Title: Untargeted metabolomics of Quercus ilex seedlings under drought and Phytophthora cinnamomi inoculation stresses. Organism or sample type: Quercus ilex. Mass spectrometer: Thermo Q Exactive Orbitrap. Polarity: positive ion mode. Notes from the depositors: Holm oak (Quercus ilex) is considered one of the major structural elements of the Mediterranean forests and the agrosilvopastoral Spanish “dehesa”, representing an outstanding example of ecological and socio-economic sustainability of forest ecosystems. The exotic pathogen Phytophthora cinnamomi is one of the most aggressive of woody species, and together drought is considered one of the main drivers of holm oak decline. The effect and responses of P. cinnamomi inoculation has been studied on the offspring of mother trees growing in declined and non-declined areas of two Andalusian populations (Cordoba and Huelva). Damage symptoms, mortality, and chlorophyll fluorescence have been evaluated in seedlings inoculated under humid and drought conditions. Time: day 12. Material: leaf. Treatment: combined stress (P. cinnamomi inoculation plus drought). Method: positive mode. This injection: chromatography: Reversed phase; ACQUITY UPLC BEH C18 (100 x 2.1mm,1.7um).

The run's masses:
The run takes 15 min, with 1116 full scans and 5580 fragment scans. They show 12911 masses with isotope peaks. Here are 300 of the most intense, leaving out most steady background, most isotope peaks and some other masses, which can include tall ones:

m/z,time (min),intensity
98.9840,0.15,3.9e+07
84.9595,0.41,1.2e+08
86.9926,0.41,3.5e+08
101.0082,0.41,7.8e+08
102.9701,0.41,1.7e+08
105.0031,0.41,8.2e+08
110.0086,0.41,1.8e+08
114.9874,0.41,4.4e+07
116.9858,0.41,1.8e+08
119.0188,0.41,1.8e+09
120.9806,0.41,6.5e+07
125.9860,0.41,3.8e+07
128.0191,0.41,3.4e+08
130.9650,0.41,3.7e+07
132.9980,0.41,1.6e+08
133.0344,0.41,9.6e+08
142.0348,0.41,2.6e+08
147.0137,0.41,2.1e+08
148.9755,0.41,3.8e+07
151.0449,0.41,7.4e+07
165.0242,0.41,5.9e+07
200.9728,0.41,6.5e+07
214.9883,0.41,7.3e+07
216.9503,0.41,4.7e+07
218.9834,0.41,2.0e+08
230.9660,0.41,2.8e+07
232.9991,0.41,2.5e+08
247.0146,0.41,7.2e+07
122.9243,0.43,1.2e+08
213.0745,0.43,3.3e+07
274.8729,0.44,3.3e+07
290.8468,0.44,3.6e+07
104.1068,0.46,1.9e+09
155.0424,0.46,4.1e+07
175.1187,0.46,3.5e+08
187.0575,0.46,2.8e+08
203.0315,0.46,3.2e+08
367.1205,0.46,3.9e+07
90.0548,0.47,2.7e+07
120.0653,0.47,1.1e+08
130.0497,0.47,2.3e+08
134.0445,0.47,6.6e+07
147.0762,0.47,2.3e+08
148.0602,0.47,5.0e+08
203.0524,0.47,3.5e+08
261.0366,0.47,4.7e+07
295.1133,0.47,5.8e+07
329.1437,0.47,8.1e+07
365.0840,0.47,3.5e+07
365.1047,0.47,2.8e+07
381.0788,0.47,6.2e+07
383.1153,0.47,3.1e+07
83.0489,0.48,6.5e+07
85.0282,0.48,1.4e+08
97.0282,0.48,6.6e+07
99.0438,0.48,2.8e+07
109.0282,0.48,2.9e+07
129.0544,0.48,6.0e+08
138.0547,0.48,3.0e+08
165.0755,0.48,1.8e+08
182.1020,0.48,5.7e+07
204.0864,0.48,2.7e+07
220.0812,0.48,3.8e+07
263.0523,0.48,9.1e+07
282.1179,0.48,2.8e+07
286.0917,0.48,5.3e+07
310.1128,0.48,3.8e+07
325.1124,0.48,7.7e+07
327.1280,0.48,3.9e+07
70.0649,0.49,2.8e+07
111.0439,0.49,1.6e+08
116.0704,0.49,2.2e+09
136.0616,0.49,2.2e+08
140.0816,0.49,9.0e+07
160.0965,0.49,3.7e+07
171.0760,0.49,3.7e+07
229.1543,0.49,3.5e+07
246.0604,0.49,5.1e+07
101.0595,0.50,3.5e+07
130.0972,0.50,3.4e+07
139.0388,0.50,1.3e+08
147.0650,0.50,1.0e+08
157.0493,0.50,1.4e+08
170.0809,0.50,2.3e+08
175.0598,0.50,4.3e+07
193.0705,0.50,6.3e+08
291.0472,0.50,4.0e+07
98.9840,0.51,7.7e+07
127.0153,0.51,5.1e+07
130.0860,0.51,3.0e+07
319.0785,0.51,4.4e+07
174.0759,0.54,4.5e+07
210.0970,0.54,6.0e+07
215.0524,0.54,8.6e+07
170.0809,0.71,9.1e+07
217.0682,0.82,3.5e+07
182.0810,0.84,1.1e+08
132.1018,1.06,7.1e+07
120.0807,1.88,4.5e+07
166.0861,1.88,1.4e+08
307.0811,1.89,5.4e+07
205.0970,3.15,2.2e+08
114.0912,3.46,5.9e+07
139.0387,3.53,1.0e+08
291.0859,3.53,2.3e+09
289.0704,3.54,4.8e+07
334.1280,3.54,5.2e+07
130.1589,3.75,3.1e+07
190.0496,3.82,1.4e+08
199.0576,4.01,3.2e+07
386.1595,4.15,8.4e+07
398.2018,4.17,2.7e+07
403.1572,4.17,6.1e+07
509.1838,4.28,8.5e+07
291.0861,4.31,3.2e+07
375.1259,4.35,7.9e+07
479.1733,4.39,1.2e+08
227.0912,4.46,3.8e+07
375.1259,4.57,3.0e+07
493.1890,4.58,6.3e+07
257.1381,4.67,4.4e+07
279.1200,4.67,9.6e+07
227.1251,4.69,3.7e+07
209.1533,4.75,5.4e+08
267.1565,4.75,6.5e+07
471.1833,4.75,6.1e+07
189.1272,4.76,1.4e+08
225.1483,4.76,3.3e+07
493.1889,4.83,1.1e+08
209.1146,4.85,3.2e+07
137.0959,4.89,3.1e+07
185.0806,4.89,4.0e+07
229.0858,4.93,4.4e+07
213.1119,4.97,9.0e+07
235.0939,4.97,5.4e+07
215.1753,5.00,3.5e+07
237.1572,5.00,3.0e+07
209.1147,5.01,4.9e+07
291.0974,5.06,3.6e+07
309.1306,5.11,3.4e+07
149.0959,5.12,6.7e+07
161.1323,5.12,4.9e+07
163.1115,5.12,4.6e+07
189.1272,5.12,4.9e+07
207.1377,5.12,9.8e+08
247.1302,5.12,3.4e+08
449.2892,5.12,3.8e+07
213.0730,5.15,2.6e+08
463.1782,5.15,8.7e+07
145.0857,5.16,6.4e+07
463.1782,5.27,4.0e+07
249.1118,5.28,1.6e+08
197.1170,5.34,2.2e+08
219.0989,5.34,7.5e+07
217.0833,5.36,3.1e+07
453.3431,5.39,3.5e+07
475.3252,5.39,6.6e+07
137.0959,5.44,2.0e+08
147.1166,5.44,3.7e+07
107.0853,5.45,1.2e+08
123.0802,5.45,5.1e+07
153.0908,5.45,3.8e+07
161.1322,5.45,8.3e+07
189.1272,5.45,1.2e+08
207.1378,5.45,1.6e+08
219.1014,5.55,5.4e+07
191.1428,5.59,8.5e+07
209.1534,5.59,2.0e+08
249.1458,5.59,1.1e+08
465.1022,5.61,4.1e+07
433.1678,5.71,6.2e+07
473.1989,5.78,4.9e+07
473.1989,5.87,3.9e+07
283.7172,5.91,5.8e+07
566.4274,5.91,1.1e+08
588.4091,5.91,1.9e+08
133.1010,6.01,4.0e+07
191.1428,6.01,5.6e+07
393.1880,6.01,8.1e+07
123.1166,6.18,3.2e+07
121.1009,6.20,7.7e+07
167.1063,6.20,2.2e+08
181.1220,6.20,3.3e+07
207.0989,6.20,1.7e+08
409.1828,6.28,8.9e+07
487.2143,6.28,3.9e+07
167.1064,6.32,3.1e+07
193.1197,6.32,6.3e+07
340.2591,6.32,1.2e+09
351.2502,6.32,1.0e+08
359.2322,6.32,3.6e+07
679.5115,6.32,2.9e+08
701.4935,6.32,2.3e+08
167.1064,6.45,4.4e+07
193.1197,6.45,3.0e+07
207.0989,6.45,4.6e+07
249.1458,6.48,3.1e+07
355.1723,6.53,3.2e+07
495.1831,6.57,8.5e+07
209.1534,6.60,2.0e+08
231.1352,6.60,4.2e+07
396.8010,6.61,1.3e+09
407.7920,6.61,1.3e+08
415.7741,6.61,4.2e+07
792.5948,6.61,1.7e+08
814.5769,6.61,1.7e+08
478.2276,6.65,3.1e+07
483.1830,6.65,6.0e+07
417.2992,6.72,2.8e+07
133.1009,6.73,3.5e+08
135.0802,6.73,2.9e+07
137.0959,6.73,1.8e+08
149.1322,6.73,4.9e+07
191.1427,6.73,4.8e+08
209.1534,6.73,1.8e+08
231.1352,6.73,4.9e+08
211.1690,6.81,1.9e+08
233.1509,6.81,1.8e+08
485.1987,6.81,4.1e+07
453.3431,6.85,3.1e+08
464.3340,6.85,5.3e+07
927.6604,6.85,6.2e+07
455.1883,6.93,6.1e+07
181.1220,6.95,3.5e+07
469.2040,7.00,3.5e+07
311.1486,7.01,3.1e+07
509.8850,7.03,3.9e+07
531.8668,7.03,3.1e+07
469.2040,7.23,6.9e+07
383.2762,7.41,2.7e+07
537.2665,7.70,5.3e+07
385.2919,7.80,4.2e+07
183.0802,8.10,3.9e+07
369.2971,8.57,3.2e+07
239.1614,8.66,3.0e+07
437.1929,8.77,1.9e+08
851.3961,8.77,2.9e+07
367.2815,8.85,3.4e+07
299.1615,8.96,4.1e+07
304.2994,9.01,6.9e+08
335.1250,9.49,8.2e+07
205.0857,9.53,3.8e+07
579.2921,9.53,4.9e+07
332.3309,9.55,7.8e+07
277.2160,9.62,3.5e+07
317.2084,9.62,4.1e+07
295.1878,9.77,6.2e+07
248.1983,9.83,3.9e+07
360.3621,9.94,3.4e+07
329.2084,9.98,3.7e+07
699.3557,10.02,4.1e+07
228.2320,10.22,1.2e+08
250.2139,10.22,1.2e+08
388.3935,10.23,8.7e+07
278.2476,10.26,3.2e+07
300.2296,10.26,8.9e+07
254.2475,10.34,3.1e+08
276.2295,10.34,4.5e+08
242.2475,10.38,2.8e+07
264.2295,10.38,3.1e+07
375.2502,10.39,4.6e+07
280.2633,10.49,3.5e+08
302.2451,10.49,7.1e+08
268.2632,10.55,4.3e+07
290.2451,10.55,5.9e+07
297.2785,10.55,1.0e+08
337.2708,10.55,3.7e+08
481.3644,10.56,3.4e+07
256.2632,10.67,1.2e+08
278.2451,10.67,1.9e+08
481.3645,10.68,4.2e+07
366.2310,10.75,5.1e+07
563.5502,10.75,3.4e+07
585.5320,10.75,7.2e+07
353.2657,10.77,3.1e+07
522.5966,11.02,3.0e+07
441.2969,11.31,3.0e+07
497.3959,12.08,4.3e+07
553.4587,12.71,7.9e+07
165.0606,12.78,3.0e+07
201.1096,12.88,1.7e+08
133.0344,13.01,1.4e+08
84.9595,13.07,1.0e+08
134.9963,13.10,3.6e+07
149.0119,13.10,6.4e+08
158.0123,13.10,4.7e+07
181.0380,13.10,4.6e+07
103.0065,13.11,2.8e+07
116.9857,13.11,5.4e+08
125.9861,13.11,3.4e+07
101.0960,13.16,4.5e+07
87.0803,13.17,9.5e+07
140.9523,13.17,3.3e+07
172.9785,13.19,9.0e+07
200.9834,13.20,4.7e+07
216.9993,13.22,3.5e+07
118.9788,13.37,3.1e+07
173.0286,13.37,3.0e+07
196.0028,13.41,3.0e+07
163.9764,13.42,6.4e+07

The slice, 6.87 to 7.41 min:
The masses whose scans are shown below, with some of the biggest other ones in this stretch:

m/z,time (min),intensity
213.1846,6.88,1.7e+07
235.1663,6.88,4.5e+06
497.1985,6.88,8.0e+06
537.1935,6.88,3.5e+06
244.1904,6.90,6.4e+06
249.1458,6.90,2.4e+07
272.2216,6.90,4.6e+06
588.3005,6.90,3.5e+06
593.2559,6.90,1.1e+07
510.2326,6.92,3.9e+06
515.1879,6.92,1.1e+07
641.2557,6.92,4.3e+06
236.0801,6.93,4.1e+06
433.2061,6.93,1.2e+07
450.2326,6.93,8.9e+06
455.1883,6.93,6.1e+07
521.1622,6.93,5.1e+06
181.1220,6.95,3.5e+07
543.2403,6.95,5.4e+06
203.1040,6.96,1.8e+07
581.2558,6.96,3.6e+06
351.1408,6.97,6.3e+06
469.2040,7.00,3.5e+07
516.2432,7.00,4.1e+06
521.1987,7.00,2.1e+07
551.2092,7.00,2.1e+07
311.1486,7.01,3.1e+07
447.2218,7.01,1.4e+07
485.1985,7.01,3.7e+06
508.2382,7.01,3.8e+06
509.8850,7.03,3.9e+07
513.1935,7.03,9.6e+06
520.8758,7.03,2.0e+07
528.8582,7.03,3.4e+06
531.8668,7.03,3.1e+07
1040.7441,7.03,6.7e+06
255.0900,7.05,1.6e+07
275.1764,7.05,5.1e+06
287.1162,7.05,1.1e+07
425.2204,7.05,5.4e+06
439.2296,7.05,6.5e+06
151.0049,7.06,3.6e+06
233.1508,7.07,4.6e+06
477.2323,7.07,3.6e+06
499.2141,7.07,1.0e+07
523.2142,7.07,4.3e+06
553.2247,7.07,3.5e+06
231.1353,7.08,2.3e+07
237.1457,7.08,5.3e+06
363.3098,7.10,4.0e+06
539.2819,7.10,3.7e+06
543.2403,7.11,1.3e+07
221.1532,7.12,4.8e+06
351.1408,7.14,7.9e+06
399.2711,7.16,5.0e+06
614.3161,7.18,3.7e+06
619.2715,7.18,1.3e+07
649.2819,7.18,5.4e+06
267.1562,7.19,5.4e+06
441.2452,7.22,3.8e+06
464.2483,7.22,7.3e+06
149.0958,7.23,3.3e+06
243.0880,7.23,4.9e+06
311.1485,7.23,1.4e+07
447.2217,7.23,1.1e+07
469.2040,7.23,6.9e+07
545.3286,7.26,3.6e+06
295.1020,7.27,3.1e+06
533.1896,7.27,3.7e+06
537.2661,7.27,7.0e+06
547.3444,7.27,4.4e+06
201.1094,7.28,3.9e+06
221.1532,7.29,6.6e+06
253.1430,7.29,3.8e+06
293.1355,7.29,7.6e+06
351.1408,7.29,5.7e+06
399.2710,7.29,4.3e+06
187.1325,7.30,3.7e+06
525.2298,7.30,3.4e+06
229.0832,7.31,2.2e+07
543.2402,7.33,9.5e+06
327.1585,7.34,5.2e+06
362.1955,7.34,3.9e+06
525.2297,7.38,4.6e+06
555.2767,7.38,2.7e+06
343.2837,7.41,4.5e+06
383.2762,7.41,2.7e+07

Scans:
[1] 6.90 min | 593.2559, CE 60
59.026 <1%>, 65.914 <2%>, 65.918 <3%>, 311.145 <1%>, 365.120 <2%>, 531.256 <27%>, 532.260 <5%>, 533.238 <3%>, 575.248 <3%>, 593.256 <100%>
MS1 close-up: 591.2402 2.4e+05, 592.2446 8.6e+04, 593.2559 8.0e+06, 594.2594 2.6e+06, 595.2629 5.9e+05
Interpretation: Ion C28H42NaO12+, likely [M+Na]+ of C28H42O12; structure open.
Fragment ions:
- 365.120: C16H22NaO8+
- 531.256: C27H40NaO9+ (CH2O3 lost)
- 533.238: C28H37O10+
- 593.256: precursor

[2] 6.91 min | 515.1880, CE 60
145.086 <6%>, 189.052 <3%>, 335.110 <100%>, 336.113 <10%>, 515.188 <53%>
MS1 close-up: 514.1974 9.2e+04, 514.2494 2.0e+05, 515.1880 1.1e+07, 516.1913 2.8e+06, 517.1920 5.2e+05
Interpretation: Ion C25H32NaO10+, likely [M+Na]+ of C25H32O10; structure open.
Fragment ions:
- 145.086: C7H13O3+
- 335.110: C15H20NaO7+
- 515.188: precursor
Chance of each structure for C25H32O10 [M+Na]+:
- 0.14 COc1cc(C2Oc3cc(CCCOC4OC(C)C(O)C(O)C4O)ccc3OC2CO)ccc1O
- 0.07 COc1cc(C2Oc3ccc(CCCOC4OC(C)C(O)C(O)C4O)cc3OC2CO)ccc1O
- 0.79 none of these

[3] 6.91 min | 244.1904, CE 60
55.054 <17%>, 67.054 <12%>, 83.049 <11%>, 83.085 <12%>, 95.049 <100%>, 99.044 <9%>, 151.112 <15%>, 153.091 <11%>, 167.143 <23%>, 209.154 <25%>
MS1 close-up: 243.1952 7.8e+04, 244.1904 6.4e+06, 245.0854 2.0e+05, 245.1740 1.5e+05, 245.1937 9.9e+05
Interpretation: Ion formula C13H26NO3+; adduct and structure open.
Fragment ions:
- 55.054: C4H7+
- 67.054: C5H7+
- 83.049: C5H7O+
- 83.085: C6H11+
- 95.049: C6H7O+
- 99.044: C5H7O2+
- 151.112: C10H15O+
- 167.143: C11H19O+ (C2H7NO2 lost)
- 209.154: C13H21O2+ (H2O + NH3 lost)

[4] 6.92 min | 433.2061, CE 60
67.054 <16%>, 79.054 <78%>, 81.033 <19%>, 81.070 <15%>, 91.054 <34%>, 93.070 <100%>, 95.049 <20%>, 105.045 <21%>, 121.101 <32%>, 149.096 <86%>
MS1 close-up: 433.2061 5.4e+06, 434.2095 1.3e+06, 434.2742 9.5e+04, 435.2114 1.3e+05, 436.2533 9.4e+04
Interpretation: Ion C20H33O10+, likely [M+H]+ of C20H32O10; structure open.
Fragment ions:
- 67.054: C5H7+
- 79.054: C6H7+
- 81.033: C5H5O+
- 81.070: C6H9+
- 91.054: C7H7+
- 93.070: C7H9+
- 95.049: C6H7O+
- 121.101: C9H13+
- 149.096: C10H13O+
Chance of each structure for C20H32O10 [M+H]+:
- 0.11 C=CC(C)(O)CCC=C(C)C(=O)OCC1OC(OC(C)(C)C(=O)O)C(O)C(O)C1O
- 0.89 none of these

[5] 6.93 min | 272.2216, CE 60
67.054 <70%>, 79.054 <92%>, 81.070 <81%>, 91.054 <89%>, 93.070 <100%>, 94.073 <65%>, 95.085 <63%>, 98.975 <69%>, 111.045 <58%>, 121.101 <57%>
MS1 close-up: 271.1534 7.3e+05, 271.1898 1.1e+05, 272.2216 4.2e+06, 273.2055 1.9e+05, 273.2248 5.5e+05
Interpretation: Ion formula C15H30NO3+; adduct and structure open.
Fragment ions:
- 67.054: C5H7+
- 79.054: C6H7+
- 81.070: C6H9+
- 91.054: C7H7+
- 93.070: C7H9+
- 95.085: C7H11+
- 111.045: C6H7O2+
- 121.101: C9H13+

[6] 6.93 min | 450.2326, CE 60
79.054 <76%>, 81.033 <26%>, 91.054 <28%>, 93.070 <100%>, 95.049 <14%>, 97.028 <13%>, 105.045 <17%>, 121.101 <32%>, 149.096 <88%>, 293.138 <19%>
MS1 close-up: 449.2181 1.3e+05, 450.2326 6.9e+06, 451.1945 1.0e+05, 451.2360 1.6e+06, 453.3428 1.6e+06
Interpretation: Elutes with scan 4, and together they fit one molecule, C20H32O10, as [M+H]+ there and [M+NH4]+ here. The ion is then C20H36NO10+.
Fragment ions:
- 79.054: C6H7+
- 81.033: C5H5O+
- 91.054: C7H7+
- 93.070: C7H9+
- 95.049: C6H7O+
- 97.028: C5H5O2+
- 121.101: C9H13+
- 149.096: C10H13O+
Chance of each structure for C20H32O10 [M+NH4]+:
- 0.11 C=CC(C)(O)CCC=C(C)C(=O)OCC1OC(OC(C)(C)C(=O)O)C(O)C(O)C1O
- 0.89 none of these

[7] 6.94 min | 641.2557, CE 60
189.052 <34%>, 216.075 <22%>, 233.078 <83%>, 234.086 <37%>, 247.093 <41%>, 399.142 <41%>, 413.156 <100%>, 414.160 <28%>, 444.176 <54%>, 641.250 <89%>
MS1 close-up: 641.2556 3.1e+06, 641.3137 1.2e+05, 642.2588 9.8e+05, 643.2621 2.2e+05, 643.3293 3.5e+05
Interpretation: No formula scored well. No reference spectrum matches.

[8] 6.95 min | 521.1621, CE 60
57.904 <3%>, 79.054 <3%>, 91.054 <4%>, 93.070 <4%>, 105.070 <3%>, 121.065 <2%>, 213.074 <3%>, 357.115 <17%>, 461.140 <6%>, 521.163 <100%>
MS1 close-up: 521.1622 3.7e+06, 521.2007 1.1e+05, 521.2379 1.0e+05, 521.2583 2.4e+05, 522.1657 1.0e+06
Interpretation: Ion C23H30NaO12+, likely [M+Na]+ of C23H30O12; structure open.
Fragment ions:
- 79.054: C6H7+
- 91.054: C7H7+
- 93.070: C7H9+
- 105.070: C8H9+
- 121.065: C8H9O+
- 213.074: C8H14NaO5+
- 357.115: C14H22NaO9+
- 521.163: precursor

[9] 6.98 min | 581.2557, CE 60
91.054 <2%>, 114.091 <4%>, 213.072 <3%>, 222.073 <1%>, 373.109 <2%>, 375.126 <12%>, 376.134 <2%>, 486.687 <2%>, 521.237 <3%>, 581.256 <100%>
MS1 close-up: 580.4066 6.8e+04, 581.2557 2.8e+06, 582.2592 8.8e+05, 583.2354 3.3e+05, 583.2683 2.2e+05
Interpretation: Small ions: 114.091 C6H12NO+, 91.054 C7H7+. No formula scored well. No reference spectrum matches.

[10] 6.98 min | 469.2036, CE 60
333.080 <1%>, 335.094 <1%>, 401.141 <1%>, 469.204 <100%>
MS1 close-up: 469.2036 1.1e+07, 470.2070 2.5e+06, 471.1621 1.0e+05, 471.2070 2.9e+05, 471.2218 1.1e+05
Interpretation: Ion formula C21H34NaO10+; adduct and structure open.
Fragment ions:
- 333.080: C11H18NaO10+
- 335.094: C11H20NaO10+
- 401.141: C16H26NaO10+ (C5H8 lost)
- 469.204: precursor

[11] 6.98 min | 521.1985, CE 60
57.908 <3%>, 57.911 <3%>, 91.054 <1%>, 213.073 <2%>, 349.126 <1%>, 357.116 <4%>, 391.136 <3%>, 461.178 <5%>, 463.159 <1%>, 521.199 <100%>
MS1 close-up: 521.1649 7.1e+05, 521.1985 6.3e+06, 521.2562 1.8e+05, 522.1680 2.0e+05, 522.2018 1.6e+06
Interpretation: Ion C24H34NaO11+, likely [M+Na]+ of C24H34O11; structure open.
Fragment ions:
- 91.054: C7H7+
- 213.073: C8H14NaO5+
- 349.126: C16H22NaO7+
- 357.116: C14H22NaO9+
- 391.136: C18H24NaO8+
- 461.178: C22H30NaO9+ (C2H4O2 lost)
- 521.199: precursor

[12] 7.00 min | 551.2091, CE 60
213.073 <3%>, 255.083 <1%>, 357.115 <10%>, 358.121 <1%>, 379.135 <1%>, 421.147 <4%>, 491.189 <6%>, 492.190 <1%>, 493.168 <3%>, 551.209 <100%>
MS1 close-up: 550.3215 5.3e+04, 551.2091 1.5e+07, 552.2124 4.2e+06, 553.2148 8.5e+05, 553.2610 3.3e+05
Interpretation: Ion C25H36NaO12+, likely [M+Na]+ of C25H36O12; structure open.
Fragment ions:
- 213.073: C8H14NaO5+
- 255.083: C10H16NaO6+
- 357.115: C14H22NaO9+
- 379.135: C17H24NaO8+
- 421.147: C19H26NaO9+
- 491.189: C23H32NaO10+ (C2H4O2 lost)
- 493.168: C22H30NaO11+ (C3H6O lost)
- 551.209: precursor

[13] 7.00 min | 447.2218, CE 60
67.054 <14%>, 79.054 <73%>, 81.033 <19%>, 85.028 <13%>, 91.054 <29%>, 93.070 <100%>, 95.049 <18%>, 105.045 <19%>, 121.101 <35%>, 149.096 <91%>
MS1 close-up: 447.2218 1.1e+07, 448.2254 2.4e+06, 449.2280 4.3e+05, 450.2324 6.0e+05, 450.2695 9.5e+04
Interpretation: Ion C21H35O10+, likely [M+H]+ of C21H34O10; structure open. Likely class: Saccharolipids.
Fragment ions:
- 67.054: C5H7+
- 79.054: C6H7+
- 81.033: C5H5O+
- 85.028: C4H5O2+
- 91.054: C7H7+
- 93.070: C7H9+
- 95.049: C6H7O+
- 121.101: C9H13+
- 149.096: C10H13O+

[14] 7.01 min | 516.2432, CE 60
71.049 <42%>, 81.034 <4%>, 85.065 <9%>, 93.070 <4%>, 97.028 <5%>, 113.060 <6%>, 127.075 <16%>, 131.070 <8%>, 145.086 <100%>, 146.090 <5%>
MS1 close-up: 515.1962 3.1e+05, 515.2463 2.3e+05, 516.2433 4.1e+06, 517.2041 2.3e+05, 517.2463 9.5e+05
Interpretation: Elutes with scan 11, and together they fit one molecule, C24H34O11, as [M+Na]+ there and [M+NH4]+ here. That would make the ion C24H38NO11+.
Fragment ions:
- 71.049: C4H7O+
- 81.034: C5H5O+
- 85.065: C5H9O+
- 93.070: C7H9+
- 97.028: C5H5O2+
- 113.060: C6H9O2+
- 127.075: C7H11O2+
- 131.070: C6H11O3+
- 145.086: C7H13O3+

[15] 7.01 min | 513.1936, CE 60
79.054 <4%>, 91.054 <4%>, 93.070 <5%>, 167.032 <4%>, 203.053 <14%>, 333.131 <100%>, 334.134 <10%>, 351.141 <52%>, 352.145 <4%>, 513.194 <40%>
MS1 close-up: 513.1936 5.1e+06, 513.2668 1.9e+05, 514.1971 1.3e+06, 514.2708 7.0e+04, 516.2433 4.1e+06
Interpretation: Ion C22H34NaO12+, likely [M+Na]+ of C22H34O12; structure open.
Fragment ions:
- 93.070: C7H9+
- 167.032: C6H8NaO4+
- 203.053: C6H12NaO6+
- 333.131: C16H22NaO6+
- 351.141: C16H24NaO7+
- 513.194: precursor
Chance of each structure for C22H34O12 [M+Na]+:
- 0.13 C=C(C)C1CC=C(C(=O)OCC2OC(OC3(CO)OC(CO)C(O)C3O)C(O)C(O)C2O)CC1 (in silico)
- 0.03 CC(C)(OC1OC(CO)C(O)C(O)C1O)c1ccc(COC2OC(CO)C(O)C(O)C2O)cc1 (in silico)
- 0.84 none of these

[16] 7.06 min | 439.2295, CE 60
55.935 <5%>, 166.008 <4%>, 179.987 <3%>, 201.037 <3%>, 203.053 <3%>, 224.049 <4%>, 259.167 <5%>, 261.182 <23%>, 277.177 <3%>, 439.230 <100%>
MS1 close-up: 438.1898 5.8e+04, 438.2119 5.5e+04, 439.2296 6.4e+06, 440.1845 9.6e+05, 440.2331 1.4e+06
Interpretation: Ion formula probably C21H36NaO8+.
Fragment ions:
- 201.037: C6H10NaO6+
- 203.053: C6H12NaO6+
- 259.167: C15H24NaO2+
- 261.182: C15H26NaO2+
- 277.177: C15H26NaO3+
- 439.230: precursor

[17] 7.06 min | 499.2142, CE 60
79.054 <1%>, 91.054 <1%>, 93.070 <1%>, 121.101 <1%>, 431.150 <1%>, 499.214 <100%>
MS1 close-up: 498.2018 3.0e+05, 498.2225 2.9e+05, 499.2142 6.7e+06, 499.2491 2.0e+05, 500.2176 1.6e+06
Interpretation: Ion formula C22H36NaO11+; adduct and structure open. Another ion of the same compound would help confirm this.
Fragment ions:
- 79.054: C6H7+
- 91.054: C7H7+
- 93.070: C7H9+
- 121.101: C9H13+
- 499.214: precursor

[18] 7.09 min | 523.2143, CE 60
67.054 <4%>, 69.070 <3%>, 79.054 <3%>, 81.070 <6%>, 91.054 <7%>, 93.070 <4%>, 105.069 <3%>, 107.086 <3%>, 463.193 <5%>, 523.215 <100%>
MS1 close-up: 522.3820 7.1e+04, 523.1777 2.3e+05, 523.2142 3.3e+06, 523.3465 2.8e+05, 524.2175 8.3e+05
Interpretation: Ion C24H36NaO11+, likely [M+Na]+ of C24H36O11; structure open.
Fragment ions:
- 67.054: C5H7+
- 69.070: C5H9+
- 79.054: C6H7+
- 81.070: C6H9+
- 91.054: C7H7+
- 93.070: C7H9+
- 105.069: C8H9+
- 107.086: C8H11+
- 463.193: C22H32NaO9+ (C2H4O2 lost)
- 523.215: precursor

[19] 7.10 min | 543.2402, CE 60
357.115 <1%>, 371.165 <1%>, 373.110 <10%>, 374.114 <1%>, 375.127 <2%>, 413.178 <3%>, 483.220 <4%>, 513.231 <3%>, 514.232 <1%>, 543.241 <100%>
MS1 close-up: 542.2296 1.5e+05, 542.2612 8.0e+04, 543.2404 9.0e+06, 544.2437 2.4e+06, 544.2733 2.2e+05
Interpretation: Ion C24H40NaO12+, likely [M+Na]+ of C24H40O12; structure open.
Fragment ions:
- 357.115: C14H22NaO9+
- 373.110: C14H22NaO10+
- 375.127: C16H23O10+
- 413.178: C18H30NaO9+
- 483.220: C22H36NaO10+ (C2H4O2 lost)
- 513.231: C23H38NaO11+ (CH2O lost)
- 543.241: precursor

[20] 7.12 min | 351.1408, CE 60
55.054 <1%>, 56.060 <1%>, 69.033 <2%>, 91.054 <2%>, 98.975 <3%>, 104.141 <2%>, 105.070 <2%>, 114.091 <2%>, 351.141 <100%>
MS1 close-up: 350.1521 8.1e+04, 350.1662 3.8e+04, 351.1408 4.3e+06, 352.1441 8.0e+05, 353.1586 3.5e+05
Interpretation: Ion formula C16H24NaO7+; adduct and structure open. A better scan would help confirm this.

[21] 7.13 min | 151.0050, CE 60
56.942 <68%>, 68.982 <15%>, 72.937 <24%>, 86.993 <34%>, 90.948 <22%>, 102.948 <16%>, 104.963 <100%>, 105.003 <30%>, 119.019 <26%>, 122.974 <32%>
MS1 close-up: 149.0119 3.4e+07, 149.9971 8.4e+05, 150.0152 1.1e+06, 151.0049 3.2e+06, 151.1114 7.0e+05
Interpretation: Reads as inorganic or metal-containing ion.

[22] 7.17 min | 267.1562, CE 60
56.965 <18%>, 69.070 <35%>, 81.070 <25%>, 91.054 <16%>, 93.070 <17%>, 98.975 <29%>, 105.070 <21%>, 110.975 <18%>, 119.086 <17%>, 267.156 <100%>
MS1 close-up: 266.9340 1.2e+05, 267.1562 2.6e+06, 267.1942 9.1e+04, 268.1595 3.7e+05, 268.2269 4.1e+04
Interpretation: Ion formula probably C13H24NaO4+. This spectrum alone may not be enough to confirm it.
Fragment ions:
- 69.070: C5H9+
- 81.070: C6H9+
- 91.054: C7H7+
- 93.070: C7H9+
- 105.070: C8H9+
- 119.086: C9H11+
- 267.156: precursor
Chance of each structure for C13H24O4 [M+Na]+:
- 0.23 Brassylic acid, O=C(O)CCCCCCCCCCCC(=O)O
- 0.03 CC(C)C(O)C1(C)CCC(C(=O)O)C(C)(C)O1
- 0.74 none of these

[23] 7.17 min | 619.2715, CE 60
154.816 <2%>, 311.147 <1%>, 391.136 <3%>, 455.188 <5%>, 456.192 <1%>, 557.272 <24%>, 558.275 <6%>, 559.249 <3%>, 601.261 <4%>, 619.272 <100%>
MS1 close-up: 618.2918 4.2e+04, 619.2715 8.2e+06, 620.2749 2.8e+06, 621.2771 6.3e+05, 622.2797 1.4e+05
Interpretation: Ion C30H44NaO12+, likely [M+Na]+ of C30H44O12; structure open.
Fragment ions:
- 391.136: C18H24NaO8+
- 455.188: C20H32NaO10+
- 557.272: C29H42NaO9+ (CH2O3 lost)
- 601.261: C30H42NaO11+ (H2O lost)
- 619.272: precursor

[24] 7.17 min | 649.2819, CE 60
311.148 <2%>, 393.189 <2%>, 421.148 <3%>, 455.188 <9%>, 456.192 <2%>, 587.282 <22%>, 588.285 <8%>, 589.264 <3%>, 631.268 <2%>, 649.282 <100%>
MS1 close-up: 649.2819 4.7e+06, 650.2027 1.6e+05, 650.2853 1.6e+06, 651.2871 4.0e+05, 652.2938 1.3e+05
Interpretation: Ion C31H46NaO13+, likely [M+Na]+ of C31H46O13; structure open.
Fragment ions:
- 393.189: C21H29O7+
- 421.148: C19H26NaO9+
- 455.188: C20H32NaO10+
- 587.282: C30H44NaO10+ (CH2O3 lost)
- 589.264: C31H41O11+
- 649.282: precursor

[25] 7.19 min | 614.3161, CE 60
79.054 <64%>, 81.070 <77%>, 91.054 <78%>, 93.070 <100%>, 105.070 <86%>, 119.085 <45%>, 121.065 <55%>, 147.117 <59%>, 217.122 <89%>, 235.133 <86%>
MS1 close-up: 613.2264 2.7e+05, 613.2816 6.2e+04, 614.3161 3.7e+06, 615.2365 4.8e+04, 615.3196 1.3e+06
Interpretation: Appears at about the same time as scan 23, and together they fit one molecule, C30H44O12, as [M+Na]+ there and [M+NH4]+ here. That would make the ion C30H48NO12+.
Fragment ions:
- 79.054: C6H7+
- 81.070: C6H9+
- 91.054: C7H7+
- 93.070: C7H9+
- 105.070: C8H9+
- 119.085: C9H11+
- 121.065: C8H9O+
- 147.117: C11H15+
- 217.122: C14H17O2+
- 235.133: C14H19O3+

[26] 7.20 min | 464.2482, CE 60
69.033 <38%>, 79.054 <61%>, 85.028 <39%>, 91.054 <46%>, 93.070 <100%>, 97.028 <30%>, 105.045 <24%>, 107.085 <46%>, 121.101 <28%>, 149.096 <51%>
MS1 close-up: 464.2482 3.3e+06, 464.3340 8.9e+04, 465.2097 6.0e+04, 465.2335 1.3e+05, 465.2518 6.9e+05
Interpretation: Ion C21H38NO10+, likely [M+NH4]+ of C21H34O10; structure open.
Fragment ions:
- 69.033: C4H5O+
- 79.054: C6H7+
- 85.028: C4H5O2+
- 91.054: C7H7+
- 93.070: C7H9+
- 97.028: C5H5O2+
- 107.085: C8H11+
- 121.101: C9H13+
- 149.096: C10H13O+

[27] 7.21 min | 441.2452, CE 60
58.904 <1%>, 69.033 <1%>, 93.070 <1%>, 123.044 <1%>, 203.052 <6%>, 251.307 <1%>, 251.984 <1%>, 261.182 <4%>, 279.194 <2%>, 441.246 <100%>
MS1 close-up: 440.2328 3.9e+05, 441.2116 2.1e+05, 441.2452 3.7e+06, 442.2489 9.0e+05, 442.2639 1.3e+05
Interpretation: Ion C21H38NaO8+, likely [M+Na]+ of C21H38O8; structure open.
Fragment ions:
- 69.033: C4H5O+
- 93.070: C7H9+
- 123.044: C7H7O2+
- 203.052: C6H12NaO6+
- 261.182: C15H26NaO2+
- 279.194: C15H28NaO3+
- 441.246: precursor

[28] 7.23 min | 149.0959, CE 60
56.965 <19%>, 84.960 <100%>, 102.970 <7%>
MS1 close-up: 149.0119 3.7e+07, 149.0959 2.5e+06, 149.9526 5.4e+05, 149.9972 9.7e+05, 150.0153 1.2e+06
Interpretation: Ion formula probably C10H13O+. May be an in-source fragment. Some main peaks are unassigned, so the spectrum may be mixed. The spectrum may be mixed.

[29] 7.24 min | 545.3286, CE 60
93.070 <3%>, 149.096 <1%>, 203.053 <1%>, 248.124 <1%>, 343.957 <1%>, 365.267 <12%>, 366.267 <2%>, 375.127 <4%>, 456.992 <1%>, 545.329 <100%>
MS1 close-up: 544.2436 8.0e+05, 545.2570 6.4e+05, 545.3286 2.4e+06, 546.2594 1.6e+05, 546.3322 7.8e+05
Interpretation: Ion formula probably C26H50NaO10+. A better scan would help confirm this.
Fragment ions:
- 93.070: C7H9+
- 149.096: C10H13O+
- 203.053: C6H12NaO6+
- 365.267: C20H38NaO4+
- 545.329: precursor

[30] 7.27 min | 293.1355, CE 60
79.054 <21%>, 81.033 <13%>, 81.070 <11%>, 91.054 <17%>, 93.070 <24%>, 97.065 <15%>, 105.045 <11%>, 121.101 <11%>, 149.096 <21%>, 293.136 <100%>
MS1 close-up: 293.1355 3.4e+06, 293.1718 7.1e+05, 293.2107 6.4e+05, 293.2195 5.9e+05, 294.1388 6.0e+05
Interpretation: Ion formula C14H22NaO5+; adduct and structure open. Another ion of the same compound would help confirm this.
Fragment ions:
- 79.054: C6H7+
- 81.033: C5H5O+
- 81.070: C6H9+
- 91.054: C7H7+
- 93.070: C7H9+
- 97.065: C6H9O+
- 121.101: C9H13+
- 149.096: C10H13O+
- 293.136: precursor

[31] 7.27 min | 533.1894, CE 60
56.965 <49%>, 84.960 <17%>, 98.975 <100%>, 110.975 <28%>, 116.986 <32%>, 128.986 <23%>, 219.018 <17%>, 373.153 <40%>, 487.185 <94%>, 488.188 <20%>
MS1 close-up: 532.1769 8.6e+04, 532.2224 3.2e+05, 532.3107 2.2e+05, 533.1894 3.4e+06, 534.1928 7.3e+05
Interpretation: Mass differences fit CH2O2 to 487.185. No formula scored well. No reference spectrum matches.

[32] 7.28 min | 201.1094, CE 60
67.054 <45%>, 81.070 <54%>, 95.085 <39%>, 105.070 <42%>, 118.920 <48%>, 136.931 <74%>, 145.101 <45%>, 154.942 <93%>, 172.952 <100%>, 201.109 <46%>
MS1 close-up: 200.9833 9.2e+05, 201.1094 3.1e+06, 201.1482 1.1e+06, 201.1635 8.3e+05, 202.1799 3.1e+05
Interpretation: No formula scored well. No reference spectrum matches. The spectrum may be mixed.

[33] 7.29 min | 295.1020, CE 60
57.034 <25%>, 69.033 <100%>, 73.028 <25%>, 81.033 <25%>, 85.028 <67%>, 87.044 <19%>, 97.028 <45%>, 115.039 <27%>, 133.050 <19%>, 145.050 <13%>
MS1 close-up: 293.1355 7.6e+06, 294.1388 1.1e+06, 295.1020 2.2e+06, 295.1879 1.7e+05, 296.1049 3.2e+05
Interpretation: Ion formula C11H19O9+; adduct and structure open.
Fragment ions:
- 57.034: C3H5O+
- 69.033: C4H5O+
- 73.028: C3H5O2+
- 81.033: C5H5O+
- 85.028: C4H5O2+
- 87.044: C4H7O2+
- 97.028: C5H5O2+
- 115.039: C5H7O3+
- 133.050: C5H9O4+
- 145.050: C6H9O4+
Chance of each structure for C11H20O10 [M+H-H2O]+:
- 0.15 Vicianose, OC1COC(OCC2OC(O)C(O)C(O)C2O)C(O)C1O
- 0.03 O=CC(O)C(O)C(O)COC1OC(CO)C(O)C(O)C1O
- 0.82 none of these

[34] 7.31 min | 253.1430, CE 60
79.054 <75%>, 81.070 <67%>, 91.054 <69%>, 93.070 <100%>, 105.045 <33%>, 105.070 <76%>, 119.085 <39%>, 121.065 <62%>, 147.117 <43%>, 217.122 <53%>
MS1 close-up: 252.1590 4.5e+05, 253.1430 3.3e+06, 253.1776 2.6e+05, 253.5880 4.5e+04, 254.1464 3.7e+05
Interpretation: Ion C14H21O4+, likely [M+H]+ of C14H20O4; structure open.
Fragment ions:
- 79.054: C6H7+
- 81.070: C6H9+
- 91.054: C7H7+
- 93.070: C7H9+
- 105.070: C8H9+
- 119.085: C9H11+
- 121.065: C8H9O+
- 147.117: C11H15+
- 217.122: C14H17O2+ (2 H2O lost)

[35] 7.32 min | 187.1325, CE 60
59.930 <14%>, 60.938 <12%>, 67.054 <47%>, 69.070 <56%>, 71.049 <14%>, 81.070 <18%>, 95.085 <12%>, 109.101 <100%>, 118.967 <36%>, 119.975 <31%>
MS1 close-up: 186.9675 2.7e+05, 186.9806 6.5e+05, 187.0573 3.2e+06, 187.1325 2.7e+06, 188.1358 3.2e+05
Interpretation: Ion C10H19O3+, likely [M+H]+ of C10H18O3; structure open. The spectrum may be mixed.
Fragment ions:
- 67.054: C5H7+
- 69.070: C5H9+
- 71.049: C4H7O+
- 81.070: C6H9+
- 95.085: C7H11+ (C3H8O3 lost)
- 109.101: C8H13+ (C2H6O3 lost)
Chance of each structure for C10H18O3 [M+H]+:
- 0.13 2-(2,6,6-trimethyloxan-2-yl)acetic acid, CC1(C)CCCC(C)(CC(=O)O)O1
- 0.87 none of these

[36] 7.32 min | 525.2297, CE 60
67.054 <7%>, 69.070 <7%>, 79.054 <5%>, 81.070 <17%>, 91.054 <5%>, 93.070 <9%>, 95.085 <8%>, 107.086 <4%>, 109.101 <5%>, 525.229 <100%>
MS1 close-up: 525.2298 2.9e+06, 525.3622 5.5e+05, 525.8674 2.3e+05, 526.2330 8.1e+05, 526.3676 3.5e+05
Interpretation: Ion formula probably C24H38NaO11+. Another ion of the same compound would help confirm this.
Fragment ions:
- 67.054: C5H7+
- 69.070: C5H9+
- 79.054: C6H7+
- 81.070: C6H9+
- 91.054: C7H7+
- 93.070: C7H9+
- 95.085: C7H11+
- 107.086: C8H11+
- 109.101: C8H13+
- 525.229: precursor

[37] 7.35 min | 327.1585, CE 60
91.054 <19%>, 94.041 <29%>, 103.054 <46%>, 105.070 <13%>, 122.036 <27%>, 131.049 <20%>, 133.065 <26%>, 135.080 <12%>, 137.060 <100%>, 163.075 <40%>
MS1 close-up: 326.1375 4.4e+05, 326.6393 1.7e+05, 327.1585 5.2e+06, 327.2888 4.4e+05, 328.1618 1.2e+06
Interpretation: Ion formula C20H23O4+; adduct and structure open.
Fragment ions:
- 91.054: C7H7+
- 94.041: C6H6O+•
- 103.054: C8H7+
- 105.070: C8H9+
- 122.036: C7H6O2+•
- 131.049: C9H7O+
- 133.065: C9H9O+
- 135.080: C9H11O+
- 137.060: C8H9O2+
- 163.075: C10H11O2+

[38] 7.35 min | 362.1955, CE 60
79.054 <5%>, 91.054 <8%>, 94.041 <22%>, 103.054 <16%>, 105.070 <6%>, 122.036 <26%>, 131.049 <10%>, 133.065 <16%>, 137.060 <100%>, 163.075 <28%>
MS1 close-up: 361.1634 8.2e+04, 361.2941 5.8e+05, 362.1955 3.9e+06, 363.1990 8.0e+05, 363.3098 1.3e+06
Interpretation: Ion C20H28NO5+, likely [M+NH4]+ of C20H24O5; structure open.
Fragment ions:
- 79.054: C6H7+
- 91.054: C7H7+
- 94.041: C6H6O+•
- 103.054: C8H7+
- 105.070: C8H9+
- 122.036: C7H6O2+•
- 131.049: C9H7O+
- 133.065: C9H9O+
- 137.060: C8H9O2+
- 163.075: C10H11O2+

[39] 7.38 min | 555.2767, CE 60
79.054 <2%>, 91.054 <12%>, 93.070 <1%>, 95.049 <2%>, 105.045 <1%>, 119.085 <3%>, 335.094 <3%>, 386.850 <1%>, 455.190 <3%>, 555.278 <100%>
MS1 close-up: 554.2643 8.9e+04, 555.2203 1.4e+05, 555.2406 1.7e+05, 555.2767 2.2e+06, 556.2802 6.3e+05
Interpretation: Ion formula probably C26H44NaO11+. Another ion of the same compound would help confirm this.
Fragment ions:
- 79.054: C6H7+
- 91.054: C7H7+
- 93.070: C7H9+
- 95.049: C6H7O+
- 119.085: C9H11+
- 335.094: C11H20NaO10+
- 455.190: C20H32NaO10+
- 555.278: precursor

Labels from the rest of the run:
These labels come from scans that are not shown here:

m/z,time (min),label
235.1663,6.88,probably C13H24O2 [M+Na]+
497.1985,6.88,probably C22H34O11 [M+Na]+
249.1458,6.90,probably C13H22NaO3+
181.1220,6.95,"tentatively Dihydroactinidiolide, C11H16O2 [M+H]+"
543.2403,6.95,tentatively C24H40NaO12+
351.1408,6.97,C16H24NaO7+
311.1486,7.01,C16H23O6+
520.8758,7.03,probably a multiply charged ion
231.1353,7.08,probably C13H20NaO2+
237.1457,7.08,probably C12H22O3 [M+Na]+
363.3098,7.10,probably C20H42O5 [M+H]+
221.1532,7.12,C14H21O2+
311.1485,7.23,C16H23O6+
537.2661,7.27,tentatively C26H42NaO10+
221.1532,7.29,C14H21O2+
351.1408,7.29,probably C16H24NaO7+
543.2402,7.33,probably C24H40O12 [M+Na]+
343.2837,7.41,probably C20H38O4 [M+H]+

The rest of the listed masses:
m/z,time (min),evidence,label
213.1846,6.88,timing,probably [M+H]+ of the molecule that gives 235.1663 (C13H24O2)
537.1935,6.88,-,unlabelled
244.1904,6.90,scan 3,C13H26NO3+
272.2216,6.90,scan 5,C15H30NO3+
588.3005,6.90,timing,probably [M+NH4]+ of the molecule that gives 593.2559 (C28H42O12)
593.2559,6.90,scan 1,probably C28H42O12 [M+Na]+
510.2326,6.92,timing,probably [M+NH4]+ of the molecule that gives 515.1879 (C25H32O10)
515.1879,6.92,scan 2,probably C25H32O10 [M+Na]+
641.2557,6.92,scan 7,unlabelled
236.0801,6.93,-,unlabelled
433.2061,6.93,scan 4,probably C20H32O10 [M+H]+
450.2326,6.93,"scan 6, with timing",probably [M+NH4]+ of the molecule that gives 433.2061 (C20H32O10)
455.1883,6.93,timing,probably [M+Na]+ of the molecule that gives 433.2061 (C20H32O10)
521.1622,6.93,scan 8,probably C23H30O12 [M+Na]+
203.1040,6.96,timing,probably [M+Na]+ of the molecule that gives 181.1220 (tentatively Dihydroactinidiolide)
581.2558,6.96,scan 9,unlabelled
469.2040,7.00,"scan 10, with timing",probably [M+Na]+ of the molecule that gives 447.2218 (C21H34O10)
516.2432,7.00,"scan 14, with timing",probably [M+NH4]+ of the molecule that gives 521.1987 (C24H34O11)
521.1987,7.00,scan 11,probably C24H34O11 [M+Na]+
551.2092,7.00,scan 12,probably C25H36O12 [M+Na]+
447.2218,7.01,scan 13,probably C21H34O10 [M+H]+
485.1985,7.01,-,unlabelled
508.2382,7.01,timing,probably [M+NH4]+ of the molecule that gives 513.1935 (C22H34O12)
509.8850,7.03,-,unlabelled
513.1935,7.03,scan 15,probably C22H34O12 [M+Na]+
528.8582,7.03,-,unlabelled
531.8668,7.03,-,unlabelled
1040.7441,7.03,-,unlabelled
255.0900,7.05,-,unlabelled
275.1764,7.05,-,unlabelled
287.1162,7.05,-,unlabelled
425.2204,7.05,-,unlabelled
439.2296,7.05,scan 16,tentatively C21H36NaO8+
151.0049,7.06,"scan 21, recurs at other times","probably an inorganic or metal-containing ion (perhaps background, or a peak's tail)"
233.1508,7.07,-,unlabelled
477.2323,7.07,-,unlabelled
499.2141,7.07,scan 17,probably C22H36NaO11+
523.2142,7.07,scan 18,probably C24H36O11 [M+Na]+
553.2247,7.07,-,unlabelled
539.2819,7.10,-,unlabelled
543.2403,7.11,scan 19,probably C24H40O12 [M+Na]+
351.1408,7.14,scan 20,probably C16H24NaO7+
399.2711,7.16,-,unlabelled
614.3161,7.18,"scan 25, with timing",probably [M+NH4]+ of the molecule that gives 619.2715 (C30H44O12)
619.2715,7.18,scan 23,probably C30H44O12 [M+Na]+
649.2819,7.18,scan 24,probably C31H46O13 [M+Na]+
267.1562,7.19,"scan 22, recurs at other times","tentatively C13H24NaO4+ (perhaps background, or a peak's tail)"
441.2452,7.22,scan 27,probably C21H38O8 [M+Na]+
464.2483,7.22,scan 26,probably C21H34O10 [M+NH4]+
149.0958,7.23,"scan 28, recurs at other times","tentatively C10H13O+ (the spectrum may be mixed) (perhaps background, or a peak's tail)"
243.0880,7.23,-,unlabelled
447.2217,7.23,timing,probably [M+H]+ of the molecule that gives 464.2483 (C21H34O10)
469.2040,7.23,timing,probably [M+Na]+ of the molecule that gives 464.2483 (C21H34O10)
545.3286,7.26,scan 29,tentatively C26H50NaO10+
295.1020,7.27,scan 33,C11H19O9+
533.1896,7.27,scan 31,unlabelled
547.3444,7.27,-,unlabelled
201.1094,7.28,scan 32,unlabelled
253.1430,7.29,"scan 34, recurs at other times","probably C14H20O4 [M+H]+ (perhaps background, or a peak's tail)"
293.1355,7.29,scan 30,probably C14H22NaO5+
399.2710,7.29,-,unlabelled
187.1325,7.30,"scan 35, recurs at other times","probably C10H18O3 [M+H]+ (the spectrum may be mixed) (perhaps background, or a peak's tail)"
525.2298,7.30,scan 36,tentatively C24H38NaO11+
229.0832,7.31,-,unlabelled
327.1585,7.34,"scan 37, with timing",probably [M+H-H2O]+ of the molecule that gives 362.1955 (C20H24O5)
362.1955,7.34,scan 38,probably C20H24O5 [M+NH4]+
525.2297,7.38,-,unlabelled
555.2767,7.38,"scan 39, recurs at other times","tentatively C26H44NaO11+ (perhaps background, or a peak's tail)"
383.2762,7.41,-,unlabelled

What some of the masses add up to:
- At 6.88 min, 2 masses probably come from one molecule, C13H24O2: 235.1663 [M+Na]+ and 213.1846 [M+H]+.
- At 6.90 min, 2 masses probably come from one molecule, C28H42O12: 593.2559 [M+Na]+ and 588.3005 [M+NH4]+.
- At 6.92 min, 2 masses probably come from one molecule, C25H32O10: 515.1879 [M+Na]+ and 510.2326 [M+NH4]+.
- At 6.93 min, 3 masses probably come from one molecule, C20H32O10: 433.2061 [M+H]+, 455.1883 [M+Na]+ and 450.2326 [M+NH4]+.
- At 6.95 min, 2 masses probably come from one molecule, tentatively Dihydroactinidiolide (C11H16O2): 181.1220 [M+H]+ and 203.1040 [M+Na]+.
- At 7.00 min, 2 masses probably come from one molecule, C24H34O11: 521.1987 [M+Na]+ and 516.2432 [M+NH4]+.
- At 7.01 min, 2 masses probably come from one molecule, C21H34O10: 447.2218 [M+H]+ and 469.2040 [M+Na]+.
- At 7.03 min, 2 masses probably come from one molecule, C22H34O12: 513.1935 [M+Na]+ and 508.2382 [M+NH4]+.
- At 7.18 min, 2 masses probably come from one molecule, C30H44O12: 619.2715 [M+Na]+ and 614.3161 [M+NH4]+.
- At 7.22 min, 3 masses probably come from one molecule, C21H34O10: 464.2483 [M+NH4]+, 447.2217 [M+H]+ and 469.2040 [M+Na]+.
- At 7.34 min, 2 masses probably come from one molecule, C20H24O5: 362.1955 [M+NH4]+ and 327.1585 [M+H-H2O]+.